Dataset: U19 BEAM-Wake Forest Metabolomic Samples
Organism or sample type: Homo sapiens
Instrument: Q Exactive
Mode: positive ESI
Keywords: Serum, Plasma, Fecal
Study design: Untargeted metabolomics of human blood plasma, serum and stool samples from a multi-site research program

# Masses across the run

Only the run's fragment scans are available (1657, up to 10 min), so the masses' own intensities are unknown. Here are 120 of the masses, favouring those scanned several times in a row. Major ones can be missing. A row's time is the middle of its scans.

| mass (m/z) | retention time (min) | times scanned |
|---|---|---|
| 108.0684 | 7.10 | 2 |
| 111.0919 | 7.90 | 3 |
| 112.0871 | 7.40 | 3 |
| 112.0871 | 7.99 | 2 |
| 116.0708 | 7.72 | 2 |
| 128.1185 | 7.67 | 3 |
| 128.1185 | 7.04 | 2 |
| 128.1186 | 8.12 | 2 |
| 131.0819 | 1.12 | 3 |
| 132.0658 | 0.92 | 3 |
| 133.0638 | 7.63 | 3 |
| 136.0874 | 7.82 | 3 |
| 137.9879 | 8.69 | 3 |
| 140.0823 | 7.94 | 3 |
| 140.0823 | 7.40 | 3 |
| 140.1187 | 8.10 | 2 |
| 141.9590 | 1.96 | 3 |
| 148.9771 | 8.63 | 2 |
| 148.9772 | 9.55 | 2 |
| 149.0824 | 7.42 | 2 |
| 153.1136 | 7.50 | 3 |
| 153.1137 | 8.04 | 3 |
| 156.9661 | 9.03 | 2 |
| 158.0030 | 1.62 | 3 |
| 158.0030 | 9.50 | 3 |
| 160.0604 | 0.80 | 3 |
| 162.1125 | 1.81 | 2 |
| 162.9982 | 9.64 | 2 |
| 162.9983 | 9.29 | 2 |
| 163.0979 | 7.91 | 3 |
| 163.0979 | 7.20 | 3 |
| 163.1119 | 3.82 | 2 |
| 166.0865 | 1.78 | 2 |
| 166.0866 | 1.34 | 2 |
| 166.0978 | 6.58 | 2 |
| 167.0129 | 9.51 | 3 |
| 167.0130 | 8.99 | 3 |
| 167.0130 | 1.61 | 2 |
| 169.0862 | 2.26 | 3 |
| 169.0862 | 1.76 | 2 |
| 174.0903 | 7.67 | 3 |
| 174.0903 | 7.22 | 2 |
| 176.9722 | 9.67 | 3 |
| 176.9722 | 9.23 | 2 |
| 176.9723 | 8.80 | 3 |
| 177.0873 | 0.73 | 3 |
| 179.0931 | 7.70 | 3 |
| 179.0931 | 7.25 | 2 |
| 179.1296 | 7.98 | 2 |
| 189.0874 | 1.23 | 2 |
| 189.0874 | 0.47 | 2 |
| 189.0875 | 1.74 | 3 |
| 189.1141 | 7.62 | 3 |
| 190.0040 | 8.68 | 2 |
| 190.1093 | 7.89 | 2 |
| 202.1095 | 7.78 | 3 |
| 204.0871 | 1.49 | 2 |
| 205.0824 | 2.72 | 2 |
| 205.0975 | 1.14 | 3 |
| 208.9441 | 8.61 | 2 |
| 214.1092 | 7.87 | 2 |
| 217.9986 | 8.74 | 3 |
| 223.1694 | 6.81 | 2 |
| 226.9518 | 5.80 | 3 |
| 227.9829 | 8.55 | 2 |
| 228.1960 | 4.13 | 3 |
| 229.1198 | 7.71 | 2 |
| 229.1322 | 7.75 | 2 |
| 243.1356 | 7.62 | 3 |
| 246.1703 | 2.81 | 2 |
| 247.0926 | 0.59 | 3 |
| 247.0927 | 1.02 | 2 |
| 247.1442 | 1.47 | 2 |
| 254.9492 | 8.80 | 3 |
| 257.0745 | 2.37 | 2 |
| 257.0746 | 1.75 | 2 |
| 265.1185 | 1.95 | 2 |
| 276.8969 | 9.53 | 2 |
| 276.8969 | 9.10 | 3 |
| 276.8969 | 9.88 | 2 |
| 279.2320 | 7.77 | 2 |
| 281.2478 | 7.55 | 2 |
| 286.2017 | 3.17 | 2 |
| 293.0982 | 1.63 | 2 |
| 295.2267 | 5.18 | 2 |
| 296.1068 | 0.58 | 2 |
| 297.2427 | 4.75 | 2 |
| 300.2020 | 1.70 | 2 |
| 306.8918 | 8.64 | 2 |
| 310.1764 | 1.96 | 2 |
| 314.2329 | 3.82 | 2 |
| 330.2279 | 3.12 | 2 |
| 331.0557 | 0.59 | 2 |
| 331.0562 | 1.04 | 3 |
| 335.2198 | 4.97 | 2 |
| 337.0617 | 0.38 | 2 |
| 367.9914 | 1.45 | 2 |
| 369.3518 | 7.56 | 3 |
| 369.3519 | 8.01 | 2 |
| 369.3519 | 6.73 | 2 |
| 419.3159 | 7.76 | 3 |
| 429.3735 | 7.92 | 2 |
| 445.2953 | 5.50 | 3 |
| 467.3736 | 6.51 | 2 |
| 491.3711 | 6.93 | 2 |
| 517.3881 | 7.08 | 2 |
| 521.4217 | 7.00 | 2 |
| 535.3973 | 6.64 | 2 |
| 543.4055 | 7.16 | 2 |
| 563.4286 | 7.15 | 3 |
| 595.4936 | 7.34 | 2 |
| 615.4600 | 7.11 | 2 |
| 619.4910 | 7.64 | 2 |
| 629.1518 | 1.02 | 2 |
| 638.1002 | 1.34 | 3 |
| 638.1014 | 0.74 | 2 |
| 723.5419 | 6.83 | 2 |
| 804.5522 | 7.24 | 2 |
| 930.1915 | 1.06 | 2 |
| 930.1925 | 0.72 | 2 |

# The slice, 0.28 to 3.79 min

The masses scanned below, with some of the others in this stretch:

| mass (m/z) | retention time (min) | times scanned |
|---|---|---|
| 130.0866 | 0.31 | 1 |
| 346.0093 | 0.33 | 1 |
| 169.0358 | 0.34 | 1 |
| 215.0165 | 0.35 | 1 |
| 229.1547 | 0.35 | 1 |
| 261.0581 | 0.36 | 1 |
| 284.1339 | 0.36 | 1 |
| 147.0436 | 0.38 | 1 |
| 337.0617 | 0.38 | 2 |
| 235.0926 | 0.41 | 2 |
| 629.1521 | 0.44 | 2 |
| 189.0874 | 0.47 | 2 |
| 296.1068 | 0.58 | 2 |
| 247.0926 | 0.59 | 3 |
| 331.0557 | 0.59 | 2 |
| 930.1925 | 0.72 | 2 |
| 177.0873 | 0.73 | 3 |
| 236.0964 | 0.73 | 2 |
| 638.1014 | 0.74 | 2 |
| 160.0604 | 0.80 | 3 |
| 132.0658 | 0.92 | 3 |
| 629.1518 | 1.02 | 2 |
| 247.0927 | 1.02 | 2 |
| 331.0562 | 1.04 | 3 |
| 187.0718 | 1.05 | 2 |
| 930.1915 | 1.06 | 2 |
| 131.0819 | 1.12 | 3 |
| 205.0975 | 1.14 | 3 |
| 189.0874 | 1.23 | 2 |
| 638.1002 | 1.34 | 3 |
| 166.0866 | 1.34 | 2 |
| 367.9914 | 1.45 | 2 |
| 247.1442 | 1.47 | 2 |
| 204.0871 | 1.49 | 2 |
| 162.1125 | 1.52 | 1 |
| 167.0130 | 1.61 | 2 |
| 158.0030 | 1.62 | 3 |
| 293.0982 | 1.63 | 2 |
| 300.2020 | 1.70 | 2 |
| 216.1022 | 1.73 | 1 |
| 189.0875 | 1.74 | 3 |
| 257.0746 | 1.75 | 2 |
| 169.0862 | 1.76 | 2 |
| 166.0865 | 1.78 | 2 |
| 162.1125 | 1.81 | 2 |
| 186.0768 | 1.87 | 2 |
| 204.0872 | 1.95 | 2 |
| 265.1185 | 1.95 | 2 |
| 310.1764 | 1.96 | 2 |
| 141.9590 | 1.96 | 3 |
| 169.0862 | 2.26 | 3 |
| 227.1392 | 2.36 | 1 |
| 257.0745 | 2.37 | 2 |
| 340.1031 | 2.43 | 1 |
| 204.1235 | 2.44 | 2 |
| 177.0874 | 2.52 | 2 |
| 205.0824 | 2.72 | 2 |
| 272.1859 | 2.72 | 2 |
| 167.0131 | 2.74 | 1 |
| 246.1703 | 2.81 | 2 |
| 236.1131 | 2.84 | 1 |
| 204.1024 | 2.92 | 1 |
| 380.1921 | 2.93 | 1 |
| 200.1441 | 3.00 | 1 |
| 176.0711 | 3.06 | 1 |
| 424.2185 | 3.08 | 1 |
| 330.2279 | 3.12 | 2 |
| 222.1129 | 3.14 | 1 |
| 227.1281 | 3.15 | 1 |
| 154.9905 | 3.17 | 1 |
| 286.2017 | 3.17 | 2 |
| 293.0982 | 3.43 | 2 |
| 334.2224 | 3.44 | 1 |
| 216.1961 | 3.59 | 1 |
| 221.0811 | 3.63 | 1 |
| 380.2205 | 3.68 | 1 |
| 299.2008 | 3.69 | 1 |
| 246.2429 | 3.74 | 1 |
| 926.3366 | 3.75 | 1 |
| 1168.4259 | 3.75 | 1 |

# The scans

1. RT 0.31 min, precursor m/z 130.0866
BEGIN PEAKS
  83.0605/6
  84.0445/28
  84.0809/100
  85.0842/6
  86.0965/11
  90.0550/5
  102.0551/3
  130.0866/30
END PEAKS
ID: Tentatively Pipecolic acid, O=C(O)C1CCCCN1 (C6H11NO2, [M+H]+). Class: Carboxylic acids and derivatives.
Chance of each structure for C6H11NO2 [M+H]+: Pipecolic acid, O=C(O)C1CCCCN1, p=0.68; something else, p=0.32
Assigned peaks: m/z 130.0866 C6H12NO2+ (precursor); m/z 90.0550 C3H8NO2+ (C3H4 lost); m/z 86.0965 C5H12N+ (CO2 lost); m/z 84.0809 C5H10N+ (CH2O2 lost); m/z 84.0445 C4H6NO+ (C2H6O lost)

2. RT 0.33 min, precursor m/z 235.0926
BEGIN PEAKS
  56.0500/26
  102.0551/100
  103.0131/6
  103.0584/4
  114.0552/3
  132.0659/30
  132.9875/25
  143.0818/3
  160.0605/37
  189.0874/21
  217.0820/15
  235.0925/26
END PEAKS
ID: [M+H]+ of C8H14N2O6, probably Ethylenediaminetriacetic acid, O=C(O)CNCCN(CC(=O)O)CC(=O)O. Class: Carboxylic acids and derivatives.
Chance of each structure for C8H14N2O6 [M+H]+: Ethylenediaminetriacetic acid, O=C(O)CNCCN(CC(=O)O)CC(=O)O, p=0.70; something else, p=0.30
Assigned peaks: m/z 235.0925 C8H15N2O6+ (precursor); m/z 217.0820 C8H13N2O5+ (H2O lost); m/z 189.0874 C7H13N2O4+ (CH2O2 lost); m/z 160.0605 C6H10NO4+ (*CCN(CC(=O)O)CC(=O)O); m/z 132.9875 C2HN2O5+ (C6H14O lost); m/z 132.0659 C5H10NO3+ (C3H5NO3 lost); m/z 103.0131 C2H3N2O3+ (C6H12O3 lost); m/z 102.0551 C4H8NO2+ (*CCNCC(=O)O); m/z 56.0500 C3H6N+ (C5H9NO6 lost)

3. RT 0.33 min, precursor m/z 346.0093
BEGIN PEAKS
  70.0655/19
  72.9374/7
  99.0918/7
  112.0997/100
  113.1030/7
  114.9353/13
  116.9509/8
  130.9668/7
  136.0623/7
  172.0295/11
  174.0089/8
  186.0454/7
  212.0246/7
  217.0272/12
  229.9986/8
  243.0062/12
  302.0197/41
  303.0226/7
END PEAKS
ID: Losses from the precursor: CO2 to 302.0197. By mass alone: 136.0623 C5H6N5+, 99.0918 C5H11N2+, 70.0655 C4H8N+. Possible markers: 70.0655 (proline immonium). No confident formula. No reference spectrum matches.

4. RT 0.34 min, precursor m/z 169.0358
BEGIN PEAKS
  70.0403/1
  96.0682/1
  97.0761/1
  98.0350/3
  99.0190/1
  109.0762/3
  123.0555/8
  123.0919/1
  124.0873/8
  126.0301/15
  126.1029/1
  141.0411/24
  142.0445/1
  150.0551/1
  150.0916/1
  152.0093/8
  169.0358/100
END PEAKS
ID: [M+H]+ of C5H4N4O3, probably Uric acid, O=c1[nH]c(=O)c2[nH]c(O)nc2[nH]1. Class: Imidazopyrimidines.
Chance of each structure for C5H4N4O3 [M+H]+: Uric acid, O=c1[nH]c(=O)c2[nH]c(O)nc2[nH]1, p=0.86; 2,4-dihydro-1H-pyrazolo[4,3-d]pyrimidine-3,5,7-trione, O=c1[nH]c(=O)c2[nH][nH]c(=O)c2[nH]1, p=0.04; something else, p=0.10
Assigned peaks: m/z 169.0358 C5H5N4O3+ (precursor); m/z 141.0411 C4H5N4O2+ (CO lost); m/z 126.0301 C4H4N3O2+ (HNCO lost); m/z 99.0190 C3H3N2O2+ (C2H2N2O lost); m/z 98.0350 C3H4N3O+ (C2HNO2 lost)

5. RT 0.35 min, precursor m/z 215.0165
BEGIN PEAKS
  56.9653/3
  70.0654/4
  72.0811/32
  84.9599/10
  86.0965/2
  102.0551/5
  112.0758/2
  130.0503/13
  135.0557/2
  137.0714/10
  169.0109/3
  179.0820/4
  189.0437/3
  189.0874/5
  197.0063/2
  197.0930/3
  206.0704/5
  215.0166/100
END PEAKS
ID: No confident formula. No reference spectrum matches.

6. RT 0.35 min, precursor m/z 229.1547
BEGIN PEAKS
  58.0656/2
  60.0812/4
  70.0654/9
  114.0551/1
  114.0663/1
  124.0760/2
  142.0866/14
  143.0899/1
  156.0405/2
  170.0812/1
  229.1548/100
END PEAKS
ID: [M]+ of C11H21N2O3, probably Tmap, CC(C(=O)N1CCCC1C(=O)[O-])[N+](C)(C)C. Class: Carboxylic acids and derivatives.
Chance of each structure for C11H20N2O3 [M]+: Tmap, CC(C(=O)N1CCCC1C(=O)[O-])[N+](C)(C)C, p=0.71; something else, p=0.29
Assigned peaks: m/z 229.1548 C11H21N2O3+ (precursor); m/z 170.0812 C8H12NO3+ (C3H9N lost); m/z 142.0866 C7H12NO2+ (C4H9NO lost); m/z 124.0760 C7H10NO+ (C4H11NO2 lost); m/z 114.0551 C5H8NO2+ (C6H13NO lost); m/z 70.0654 C4H8N+ pyrrolinium (proline/pyrrolidine immonium); m/z 60.0812 C3H10N+ protonated trimethylamine; m/z 58.0656 C3H8N+ (C8H13NO3 lost)

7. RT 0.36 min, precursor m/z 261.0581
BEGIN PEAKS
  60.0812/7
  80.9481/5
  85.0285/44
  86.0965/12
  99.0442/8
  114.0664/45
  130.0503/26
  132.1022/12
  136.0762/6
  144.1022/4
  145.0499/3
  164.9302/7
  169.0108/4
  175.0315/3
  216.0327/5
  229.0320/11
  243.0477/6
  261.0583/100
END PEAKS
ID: Losses from the precursor: H2O to 243.0477, CH4O to 229.0320. By mass alone: 145.0499 C6H9O4+, 130.0503 C5H8NO3+, 114.0664 C4H8N3O+, 99.0442 C5H7O2+, 85.0285 C4H5O2+, 60.0812 C3H10N+. Possible markers: 85.0285 (the acylcarnitine marker). No confident formula. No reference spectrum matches.

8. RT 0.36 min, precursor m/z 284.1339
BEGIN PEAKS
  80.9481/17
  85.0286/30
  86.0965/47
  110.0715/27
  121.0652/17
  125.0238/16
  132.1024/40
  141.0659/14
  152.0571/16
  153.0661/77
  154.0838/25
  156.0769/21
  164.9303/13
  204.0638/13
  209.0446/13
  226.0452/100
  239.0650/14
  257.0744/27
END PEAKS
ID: By mass alone: 156.0769 C6H10N3O2+, 153.0661 C7H9N2O2+, 141.0659 C6H9N2O2+, 132.1024 C6H14NO2+, 110.0715 C5H8N3+, 86.0965 C5H12N+. Possible markers: 110.0715 (histidine immonium), 86.0965 (leucine or isoleucine immonium). No confident formula. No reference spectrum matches.

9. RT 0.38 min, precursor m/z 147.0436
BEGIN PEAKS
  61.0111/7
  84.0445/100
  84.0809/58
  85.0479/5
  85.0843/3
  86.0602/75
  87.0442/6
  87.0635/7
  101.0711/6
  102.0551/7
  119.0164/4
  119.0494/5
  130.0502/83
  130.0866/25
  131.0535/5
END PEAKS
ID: By mass alone: 86.0602 C4H8NO+, 84.0809 C5H10N+, 84.0445 C4H6NO+. Possible markers: 84.0809 (lysine or pipecolate immonium), 84.0445 (glutamate or glutamine fragment). No confident formula. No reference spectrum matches.

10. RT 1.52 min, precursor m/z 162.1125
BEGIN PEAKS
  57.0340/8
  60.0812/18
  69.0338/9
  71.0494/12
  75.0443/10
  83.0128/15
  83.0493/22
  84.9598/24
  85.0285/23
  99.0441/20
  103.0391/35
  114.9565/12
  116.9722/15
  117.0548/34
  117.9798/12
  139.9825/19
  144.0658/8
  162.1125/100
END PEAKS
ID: Composition C7H16NO3+; not identified further.
Assigned peaks: m/z 162.1125 C7H16NO3+ (precursor); m/z 117.0548 C5H9O3+ (C2H7N lost); m/z 103.0391 C4H7O3+ (C3H9N lost); m/z 99.0441 C5H7O2+; m/z 85.0285 C4H5O2+; m/z 83.0493 C5H7O+; m/z 83.0128 C4H3O2+; m/z 75.0443 C3H7O2+ (C4H9NO lost); m/z 71.0494 C4H7O+ (C3H9NO2 lost); m/z 69.0338 C4H5O+; m/z 60.0812 C3H10N+ (C4H6O3 lost); m/z 57.0340 C3H5O+ (C4H11NO2 lost)

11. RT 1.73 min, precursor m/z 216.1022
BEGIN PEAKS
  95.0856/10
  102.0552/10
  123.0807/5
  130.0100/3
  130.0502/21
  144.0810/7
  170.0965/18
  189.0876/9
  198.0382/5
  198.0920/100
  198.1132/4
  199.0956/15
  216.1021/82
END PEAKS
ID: Ion C13H14NO2+, likely [M+H]+ of C13H13NO2; structure open.
Assigned peaks: m/z 216.1021 C13H14NO2+ (precursor); m/z 198.0920 C13H12NO+ (H2O lost); m/z 170.0965 C12H12N+ (CH2O2 lost); m/z 144.0810 C10H10N+ (C3H4O2 lost); m/z 123.0807 C8H11O+ (C5H3NO lost); m/z 102.0552 C4H8NO2+ (C9H6 lost); m/z 95.0856 C7H11+ (C6H3NO2 lost)

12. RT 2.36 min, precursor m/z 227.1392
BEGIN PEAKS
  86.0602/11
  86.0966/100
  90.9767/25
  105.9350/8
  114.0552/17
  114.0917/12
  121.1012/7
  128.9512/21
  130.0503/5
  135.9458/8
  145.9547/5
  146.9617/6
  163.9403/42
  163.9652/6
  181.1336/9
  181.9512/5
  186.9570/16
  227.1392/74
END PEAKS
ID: Ion C11H19N2O3+, likely [M+H]+ of C11H18N2O3; structure open. Class: Carboxylic acids and derivatives.
Chance of each structure for C11H18N2O3 [M+H]+: CC(C)CC1NC(=O)C2C(O)CCN2C1=O, p=0.13; CCC(C)C1NC(=O)C2C(O)CCN2C1=O, p=0.05; something else, p=0.82
Assigned peaks: m/z 227.1392 C11H19N2O3+ (precursor); m/z 181.1336 C10H17N2O+ (CH2O2 lost); m/z 130.0503 C5H8NO3+ (C6H11N lost); m/z 121.1012 C9H13+ (C2H6N2O3 lost); m/z 114.0917 C6H12NO+ (C5H7NO2 lost); m/z 114.0552 C5H8NO2+ (C6H11NO lost); m/z 86.0966 C5H12N+ (C6H7NO3 lost); m/z 86.0602 C4H8NO+ (C7H11NO2 lost)

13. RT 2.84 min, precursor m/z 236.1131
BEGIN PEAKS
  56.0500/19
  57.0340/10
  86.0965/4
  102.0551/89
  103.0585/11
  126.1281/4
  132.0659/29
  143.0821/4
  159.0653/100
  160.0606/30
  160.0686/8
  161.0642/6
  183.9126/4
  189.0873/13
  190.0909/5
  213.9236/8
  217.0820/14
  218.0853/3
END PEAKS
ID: Composition C9H18NO6+; not identified further.
Assigned peaks: m/z 160.0606 C6H10NO4+ (C3H8O2 lost); m/z 159.0653 C7H11O4+ (C2H7NO2 lost); m/z 57.0340 C3H5O+ (C6H13NO5 lost)

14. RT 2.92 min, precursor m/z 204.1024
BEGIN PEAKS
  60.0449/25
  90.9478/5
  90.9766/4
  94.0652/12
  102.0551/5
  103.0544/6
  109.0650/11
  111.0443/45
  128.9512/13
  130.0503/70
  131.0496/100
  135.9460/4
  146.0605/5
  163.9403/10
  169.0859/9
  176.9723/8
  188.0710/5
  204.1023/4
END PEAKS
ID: Ion formula probably C12H14NO2+. This spectrum alone may not be enough to confirm it.
Assigned peaks: m/z 204.1023 C12H14NO2+ (precursor); m/z 188.0710 C11H10NO2+ (CH4 lost); m/z 146.0605 C9H8NO+ (C3H6O lost); m/z 131.0496 C9H7O+ (C3H7NO lost); m/z 111.0443 C6H7O2+ (C6H7N lost); m/z 109.0650 C7H9O+ (C5H5NO lost); m/z 103.0544 C8H7+ (C4H7NO2 lost); m/z 102.0551 C4H8NO2+ (C8H6 lost); m/z 94.0652 C6H8N+ (C6H6O2 lost); m/z 60.0449 C2H6NO+ (C10H8O lost)

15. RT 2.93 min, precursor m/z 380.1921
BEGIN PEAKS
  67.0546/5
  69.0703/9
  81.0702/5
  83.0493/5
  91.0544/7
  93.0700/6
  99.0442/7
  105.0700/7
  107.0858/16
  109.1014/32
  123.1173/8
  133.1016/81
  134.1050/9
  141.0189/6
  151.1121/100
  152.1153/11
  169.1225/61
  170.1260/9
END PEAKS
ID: Ion C16H30NO9+, likely [M+NH4]+ of C16H26O9; structure open.
Assigned peaks: m/z 169.1225 C10H17O2+; m/z 151.1121 C10H15O+; m/z 141.0189 C6H5O4+; m/z 133.1016 C10H13+; m/z 123.1173 C9H15+; m/z 109.1014 C8H13+; m/z 107.0858 C8H11+; m/z 105.0700 C8H9+; m/z 99.0442 C5H7O2+; m/z 93.0700 C7H9+; m/z 91.0544 C7H7+; m/z 83.0493 C5H7O+; m/z 81.0702 C6H9+; m/z 69.0703 C5H9+; m/z 67.0546 C5H7+

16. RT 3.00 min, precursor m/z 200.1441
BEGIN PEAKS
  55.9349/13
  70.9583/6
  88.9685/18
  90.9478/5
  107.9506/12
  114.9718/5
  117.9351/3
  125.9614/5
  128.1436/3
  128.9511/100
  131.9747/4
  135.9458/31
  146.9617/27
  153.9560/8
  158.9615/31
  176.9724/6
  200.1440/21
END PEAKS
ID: Reads as inorganic or metal-containing ion.

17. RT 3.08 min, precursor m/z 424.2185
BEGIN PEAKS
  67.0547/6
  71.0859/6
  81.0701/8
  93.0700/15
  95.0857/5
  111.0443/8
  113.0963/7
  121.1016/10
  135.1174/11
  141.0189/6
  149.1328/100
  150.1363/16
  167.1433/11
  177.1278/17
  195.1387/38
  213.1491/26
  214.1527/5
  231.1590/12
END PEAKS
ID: Ion C18H34NO10+, likely [M+NH4]+ of C18H30O10; structure open.
Assigned peaks: m/z 231.1590 C12H23O4+ (C6H11NO6 lost); m/z 213.1491 C12H21O3+; m/z 195.1387 C12H19O2+; m/z 177.1278 C12H17O+; m/z 167.1433 C11H19O+; m/z 149.1328 C11H17+; m/z 141.0189 C6H5O4+; m/z 135.1174 C10H15+; m/z 121.1016 C9H13+; m/z 113.0963 C7H13O+; m/z 111.0443 C6H7O2+; m/z 95.0857 C7H11+; m/z 93.0700 C7H9+; m/z 81.0701 C6H9+; m/z 71.0859 C5H11+; m/z 67.0547 C5H7+

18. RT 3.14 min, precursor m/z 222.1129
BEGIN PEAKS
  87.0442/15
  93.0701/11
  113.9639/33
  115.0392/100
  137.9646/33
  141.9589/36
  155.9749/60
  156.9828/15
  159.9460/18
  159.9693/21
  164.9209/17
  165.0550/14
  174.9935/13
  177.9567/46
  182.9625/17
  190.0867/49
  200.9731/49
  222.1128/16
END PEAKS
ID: Ion formula probably C12H16NO3+. Some main peaks are unassigned, so the spectrum may be mixed.

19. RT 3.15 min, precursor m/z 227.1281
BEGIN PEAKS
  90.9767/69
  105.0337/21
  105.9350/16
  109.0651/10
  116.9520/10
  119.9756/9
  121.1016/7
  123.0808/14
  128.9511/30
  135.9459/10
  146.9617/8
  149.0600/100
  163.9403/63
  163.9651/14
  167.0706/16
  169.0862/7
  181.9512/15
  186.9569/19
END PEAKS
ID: Ion C12H19O4+, likely [M+H]+ of C12H18O4; structure open. Some main peaks are unassigned, so the spectrum may be mixed.

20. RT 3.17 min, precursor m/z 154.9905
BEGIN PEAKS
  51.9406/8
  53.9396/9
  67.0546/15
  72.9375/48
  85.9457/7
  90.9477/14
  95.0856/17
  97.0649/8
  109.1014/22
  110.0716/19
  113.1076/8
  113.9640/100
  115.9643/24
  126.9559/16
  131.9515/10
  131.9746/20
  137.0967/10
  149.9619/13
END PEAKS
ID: Reads as inorganic or metal-containing ion.

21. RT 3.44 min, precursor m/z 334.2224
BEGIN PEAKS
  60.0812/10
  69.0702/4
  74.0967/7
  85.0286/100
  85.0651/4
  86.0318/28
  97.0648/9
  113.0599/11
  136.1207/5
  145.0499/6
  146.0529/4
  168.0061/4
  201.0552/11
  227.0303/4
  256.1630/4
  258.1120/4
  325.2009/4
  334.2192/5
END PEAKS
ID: Level 3: CAR 9:0;O2 | C16H31NO6 | [M+H]+.
Assigned peaks: m/z 334.2192 C16H32NO6+ (precursor); m/z 145.0499 C6H9O4+ (C10H23NO2 lost); m/z 113.0599 C6H9O2+; m/z 97.0648 C6H9O+; m/z 85.0651 C5H9O+; m/z 85.0286 C4H5O2+; m/z 74.0967 C4H12N+; m/z 69.0702 C5H9+; m/z 60.0812 C3H10N+

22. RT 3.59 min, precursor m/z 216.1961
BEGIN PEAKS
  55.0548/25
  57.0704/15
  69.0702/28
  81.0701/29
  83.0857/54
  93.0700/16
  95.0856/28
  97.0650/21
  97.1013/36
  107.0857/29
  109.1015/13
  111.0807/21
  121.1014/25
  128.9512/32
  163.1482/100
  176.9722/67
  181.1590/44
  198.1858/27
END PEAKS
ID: Composition C12H26NO2+; not identified further.
Assigned peaks: m/z 198.1858 C12H24NO+ (H2O lost); m/z 181.1590 C12H21O+ (H2O + NH3 lost); m/z 163.1482 C12H19+ (2 H2O + NH3 lost); m/z 121.1014 C9H13+; m/z 111.0807 C7H11O+; m/z 109.1015 C8H13+; m/z 107.0857 C8H11+; m/z 97.1013 C7H13+ (C5H13NO2 lost); m/z 97.0650 C6H9O+; m/z 95.0856 C7H11+; m/z 93.0700 C7H9+; m/z 83.0857 C6H11+ (C6H15NO2 lost); m/z 81.0701 C6H9+; m/z 69.0702 C5H9+ (C7H17NO2 lost); m/z 57.0704 C4H9+ (C8H17NO2 lost); m/z 55.0548 C4H7+ (C8H19NO2 lost)

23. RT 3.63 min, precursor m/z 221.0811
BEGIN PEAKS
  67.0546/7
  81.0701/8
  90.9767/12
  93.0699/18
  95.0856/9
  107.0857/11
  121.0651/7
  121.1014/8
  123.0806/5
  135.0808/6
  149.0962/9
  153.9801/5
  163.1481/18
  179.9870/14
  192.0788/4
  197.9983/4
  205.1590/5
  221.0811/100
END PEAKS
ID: Composition C12H13O4+; not identified further.
Assigned peaks: m/z 221.0811 C12H13O4+ (precursor); m/z 192.0788 C11H12O3+•; m/z 149.0962 C10H13O+ (C2O3 lost); m/z 135.0808 C9H11O+ (C3H2O3 lost); m/z 123.0806 C8H11O+ (C4H2O3 lost); m/z 121.1014 C9H13+ (C3O4 lost); m/z 121.0651 C8H9O+ (C4H4O3 lost); m/z 107.0857 C8H11+ (C4H2O4 lost); m/z 93.0699 C7H9+ (C5H4O4 lost); m/z 81.0701 C6H9+ (C6H4O4 lost); m/z 67.0546 C5H7+ (C7H6O4 lost)

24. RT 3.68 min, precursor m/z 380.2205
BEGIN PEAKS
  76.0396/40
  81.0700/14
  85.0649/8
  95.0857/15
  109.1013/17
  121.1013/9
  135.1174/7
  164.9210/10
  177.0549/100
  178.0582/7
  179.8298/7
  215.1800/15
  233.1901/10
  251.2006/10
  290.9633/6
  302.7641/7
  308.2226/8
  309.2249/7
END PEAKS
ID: By mass alone: 135.1174 C10H15+, 121.1013 C9H13+, 109.1013 C8H13+, 95.0857 C7H11+, 85.0649 C5H9O+, 81.0700 C6H9+, 76.0396 C2H6NO2+. No confident formula. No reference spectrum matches.

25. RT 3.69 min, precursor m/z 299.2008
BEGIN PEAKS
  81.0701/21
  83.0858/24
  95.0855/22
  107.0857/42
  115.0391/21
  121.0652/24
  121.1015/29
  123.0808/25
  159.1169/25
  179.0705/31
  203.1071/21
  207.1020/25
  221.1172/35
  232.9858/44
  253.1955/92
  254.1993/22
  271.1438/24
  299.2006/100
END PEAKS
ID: Composition C20H27O2+; not identified further.
Chance of each structure: 5,6-epoxyretinoate, CC(C=CC12OC1(C)CCCC2(C)C)=CC=CC(C)=CC(=O)O as [M+H-H2O]+, p=0.11; hydroxyretinoate, CC(C=CC1=C(C)C(O)CCC1(C)C)=CC=CC(C)=CC(=O)O as [M+H-H2O]+, p=0.07; CC(C=CC1=C(C)CC=CC1(C)C)=CC=CC(C)=CC(=O)O as [M+H]+, p=0.05; something else, p=0.77
Assigned peaks: m/z 299.2006 C20H27O2+ (precursor); m/z 253.1955 C19H25+ (CH2O2 lost); m/z 203.1071 C13H15O2+ (C7H12 lost); m/z 159.1169 C12H15+ (C8H12O2 lost); m/z 123.0808 C8H11O+ (C12H16O lost); m/z 121.1015 C9H13+ (C11H14O2 lost); m/z 121.0652 C8H9O+ (C12H18O lost); m/z 107.0857 C8H11+ (C12H16O2 lost); m/z 95.0855 C7H11+; m/z 83.0858 C6H11+; m/z 81.0701 C6H9+

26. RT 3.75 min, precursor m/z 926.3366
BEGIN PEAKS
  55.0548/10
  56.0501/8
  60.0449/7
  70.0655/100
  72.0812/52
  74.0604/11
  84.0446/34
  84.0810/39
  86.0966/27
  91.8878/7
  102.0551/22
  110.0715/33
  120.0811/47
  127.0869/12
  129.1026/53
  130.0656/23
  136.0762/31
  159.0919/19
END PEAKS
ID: By mass alone: 159.0919 C10H11N2+, 136.0762 C8H10NO+, 130.0656 C9H8N+, 129.1026 C6H13N2O+, 127.0869 C6H11N2O+, 120.0811 C8H10N+, 110.0715 C5H8N3+, 102.0551 C4H8NO2+, 86.0966 C5H12N+, 84.0810 C5H10N+, 84.0446 C4H6NO+, 74.0604 C3H8NO+, 72.0812 C4H10N+, 70.0655 C4H8N+, 60.0449 C2H6NO+, 56.0501 C3H6N+, 55.0548 C4H7+. Possible markers: 159.0919 (tryptophan immonium), 136.0762 (tyrosine immonium), 130.0656 (indole methylene). No confident formula. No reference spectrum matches.

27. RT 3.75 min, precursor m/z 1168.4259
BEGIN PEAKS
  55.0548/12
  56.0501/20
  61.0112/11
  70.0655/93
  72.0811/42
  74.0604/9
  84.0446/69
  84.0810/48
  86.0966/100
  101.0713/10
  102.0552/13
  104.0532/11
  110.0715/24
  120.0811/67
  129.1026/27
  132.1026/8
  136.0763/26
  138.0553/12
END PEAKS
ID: By mass alone: 138.0553 C7H8NO2+, 136.0763 C8H10NO+, 132.1026 C6H14NO2+, 129.1026 C6H13N2O+, 120.0811 C8H10N+, 110.0715 C5H8N3+, 102.0552 C4H8NO2+, 101.0713 C4H9N2O+, 86.0966 C5H12N+, 84.0810 C5H10N+, 84.0446 C4H6NO+, 74.0604 C3H8NO+, 72.0811 C4H10N+, 70.0655 C4H8N+, 56.0501 C3H6N+, 55.0548 C4H7+. Possible markers: 136.0763 (tyrosine immonium), 120.0811 (phenylalanine immonium), 110.0715 (histidine immonium). No confident formula. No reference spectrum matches.

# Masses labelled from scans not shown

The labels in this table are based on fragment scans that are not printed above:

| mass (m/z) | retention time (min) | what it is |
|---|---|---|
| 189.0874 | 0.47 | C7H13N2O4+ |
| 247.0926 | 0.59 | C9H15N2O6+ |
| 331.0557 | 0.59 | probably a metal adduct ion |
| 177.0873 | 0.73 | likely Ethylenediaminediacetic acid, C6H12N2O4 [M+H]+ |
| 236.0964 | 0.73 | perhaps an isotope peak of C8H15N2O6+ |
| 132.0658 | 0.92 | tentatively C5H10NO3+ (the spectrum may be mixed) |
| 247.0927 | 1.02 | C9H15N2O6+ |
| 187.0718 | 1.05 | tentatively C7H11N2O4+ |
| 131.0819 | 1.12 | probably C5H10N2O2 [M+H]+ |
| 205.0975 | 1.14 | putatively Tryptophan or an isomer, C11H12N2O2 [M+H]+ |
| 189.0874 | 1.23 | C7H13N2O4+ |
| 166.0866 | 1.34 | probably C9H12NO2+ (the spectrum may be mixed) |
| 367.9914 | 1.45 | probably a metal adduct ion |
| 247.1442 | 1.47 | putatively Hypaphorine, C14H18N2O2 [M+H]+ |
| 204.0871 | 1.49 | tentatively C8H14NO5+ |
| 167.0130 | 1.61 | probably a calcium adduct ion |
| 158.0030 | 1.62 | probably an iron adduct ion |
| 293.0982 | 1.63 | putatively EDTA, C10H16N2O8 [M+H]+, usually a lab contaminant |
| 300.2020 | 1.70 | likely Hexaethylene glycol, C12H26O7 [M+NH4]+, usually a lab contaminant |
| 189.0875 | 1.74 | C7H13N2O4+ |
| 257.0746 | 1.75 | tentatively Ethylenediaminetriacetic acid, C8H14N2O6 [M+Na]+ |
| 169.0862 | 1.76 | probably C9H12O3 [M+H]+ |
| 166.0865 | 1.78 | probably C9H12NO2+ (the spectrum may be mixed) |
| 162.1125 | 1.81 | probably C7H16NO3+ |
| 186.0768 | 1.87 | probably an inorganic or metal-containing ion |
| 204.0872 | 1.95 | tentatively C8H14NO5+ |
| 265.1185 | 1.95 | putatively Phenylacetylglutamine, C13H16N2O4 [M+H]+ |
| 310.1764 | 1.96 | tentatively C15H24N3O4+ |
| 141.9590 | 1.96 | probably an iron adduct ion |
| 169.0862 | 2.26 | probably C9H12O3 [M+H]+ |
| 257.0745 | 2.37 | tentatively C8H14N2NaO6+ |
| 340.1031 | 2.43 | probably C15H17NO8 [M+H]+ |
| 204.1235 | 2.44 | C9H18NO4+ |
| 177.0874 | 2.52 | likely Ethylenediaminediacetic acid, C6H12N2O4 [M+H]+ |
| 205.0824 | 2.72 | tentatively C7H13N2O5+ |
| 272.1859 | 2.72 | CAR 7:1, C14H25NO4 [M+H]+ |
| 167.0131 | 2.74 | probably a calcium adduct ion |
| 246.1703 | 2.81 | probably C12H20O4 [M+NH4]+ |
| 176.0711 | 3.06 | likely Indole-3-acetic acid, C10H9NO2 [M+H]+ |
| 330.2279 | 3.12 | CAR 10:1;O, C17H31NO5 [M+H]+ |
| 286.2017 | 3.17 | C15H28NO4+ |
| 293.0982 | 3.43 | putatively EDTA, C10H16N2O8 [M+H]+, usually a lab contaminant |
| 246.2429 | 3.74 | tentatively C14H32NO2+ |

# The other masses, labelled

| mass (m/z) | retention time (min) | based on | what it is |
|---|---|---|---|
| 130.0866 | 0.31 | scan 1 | tentatively Pipecolic acid, C6H11NO2 [M+H]+ |
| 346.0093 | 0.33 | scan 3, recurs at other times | not assigned (perhaps background, or a peak's tail) |
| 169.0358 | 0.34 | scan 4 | likely Uric acid, C5H4N4O3 [M+H]+ |
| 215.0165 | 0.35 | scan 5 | not assigned |
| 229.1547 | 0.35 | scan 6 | likely Tmap, C11H21N2O3 [M]+ |
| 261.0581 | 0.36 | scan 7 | not assigned |
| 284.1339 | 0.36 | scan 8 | not assigned |
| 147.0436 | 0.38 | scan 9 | not assigned |
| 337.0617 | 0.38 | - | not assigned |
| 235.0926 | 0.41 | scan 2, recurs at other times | likely Ethylenediaminetriacetic acid, C8H14N2O6 [M+H]+ (perhaps background, or a peak's tail) |
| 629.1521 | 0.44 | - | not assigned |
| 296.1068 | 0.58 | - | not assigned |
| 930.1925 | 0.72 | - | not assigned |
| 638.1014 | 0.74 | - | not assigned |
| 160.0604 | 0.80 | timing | probably [M+H-NH3]+ of the molecule that gives 177.0873 (likely Ethylenediaminediacetic acid) |
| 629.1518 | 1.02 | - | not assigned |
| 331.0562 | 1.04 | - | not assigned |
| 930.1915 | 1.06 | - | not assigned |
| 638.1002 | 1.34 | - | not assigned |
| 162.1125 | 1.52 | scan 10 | C7H16NO3+ |
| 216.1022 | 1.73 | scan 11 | probably C13H13NO2 [M+H]+ |
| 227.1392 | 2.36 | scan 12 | probably C11H18N2O3 [M+H]+ |
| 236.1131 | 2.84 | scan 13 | C9H18NO6+ |
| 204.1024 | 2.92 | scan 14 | tentatively C12H14NO2+ |
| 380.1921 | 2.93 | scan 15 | probably C16H26O9 [M+NH4]+ |
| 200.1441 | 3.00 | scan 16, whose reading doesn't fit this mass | not assigned |
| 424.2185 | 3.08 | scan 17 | probably C18H30O10 [M+NH4]+ |
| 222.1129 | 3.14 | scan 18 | tentatively C12H16NO3+ (the spectrum may be mixed) |
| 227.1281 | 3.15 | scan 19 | probably C12H18O4 [M+H]+ (the spectrum may be mixed) |
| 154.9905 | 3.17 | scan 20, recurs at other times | probably an inorganic or metal-containing ion (perhaps background, or a peak's tail) |
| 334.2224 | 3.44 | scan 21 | CAR 9:0;O2, C16H31NO6 [M+H]+ |
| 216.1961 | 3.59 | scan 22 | C12H26NO2+ |
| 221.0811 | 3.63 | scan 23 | C12H13O4+ |
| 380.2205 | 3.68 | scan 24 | not assigned |
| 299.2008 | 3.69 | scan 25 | C20H27O2+ |
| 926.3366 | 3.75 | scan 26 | not assigned |
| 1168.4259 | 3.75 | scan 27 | not assigned |

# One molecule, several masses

- At 0.73 min, 2 masses probably come from one molecule, likely Ethylenediaminediacetic acid (C6H12N2O4): 177.0873 [M+H]+ and 160.0604 [M+H-NH3]+.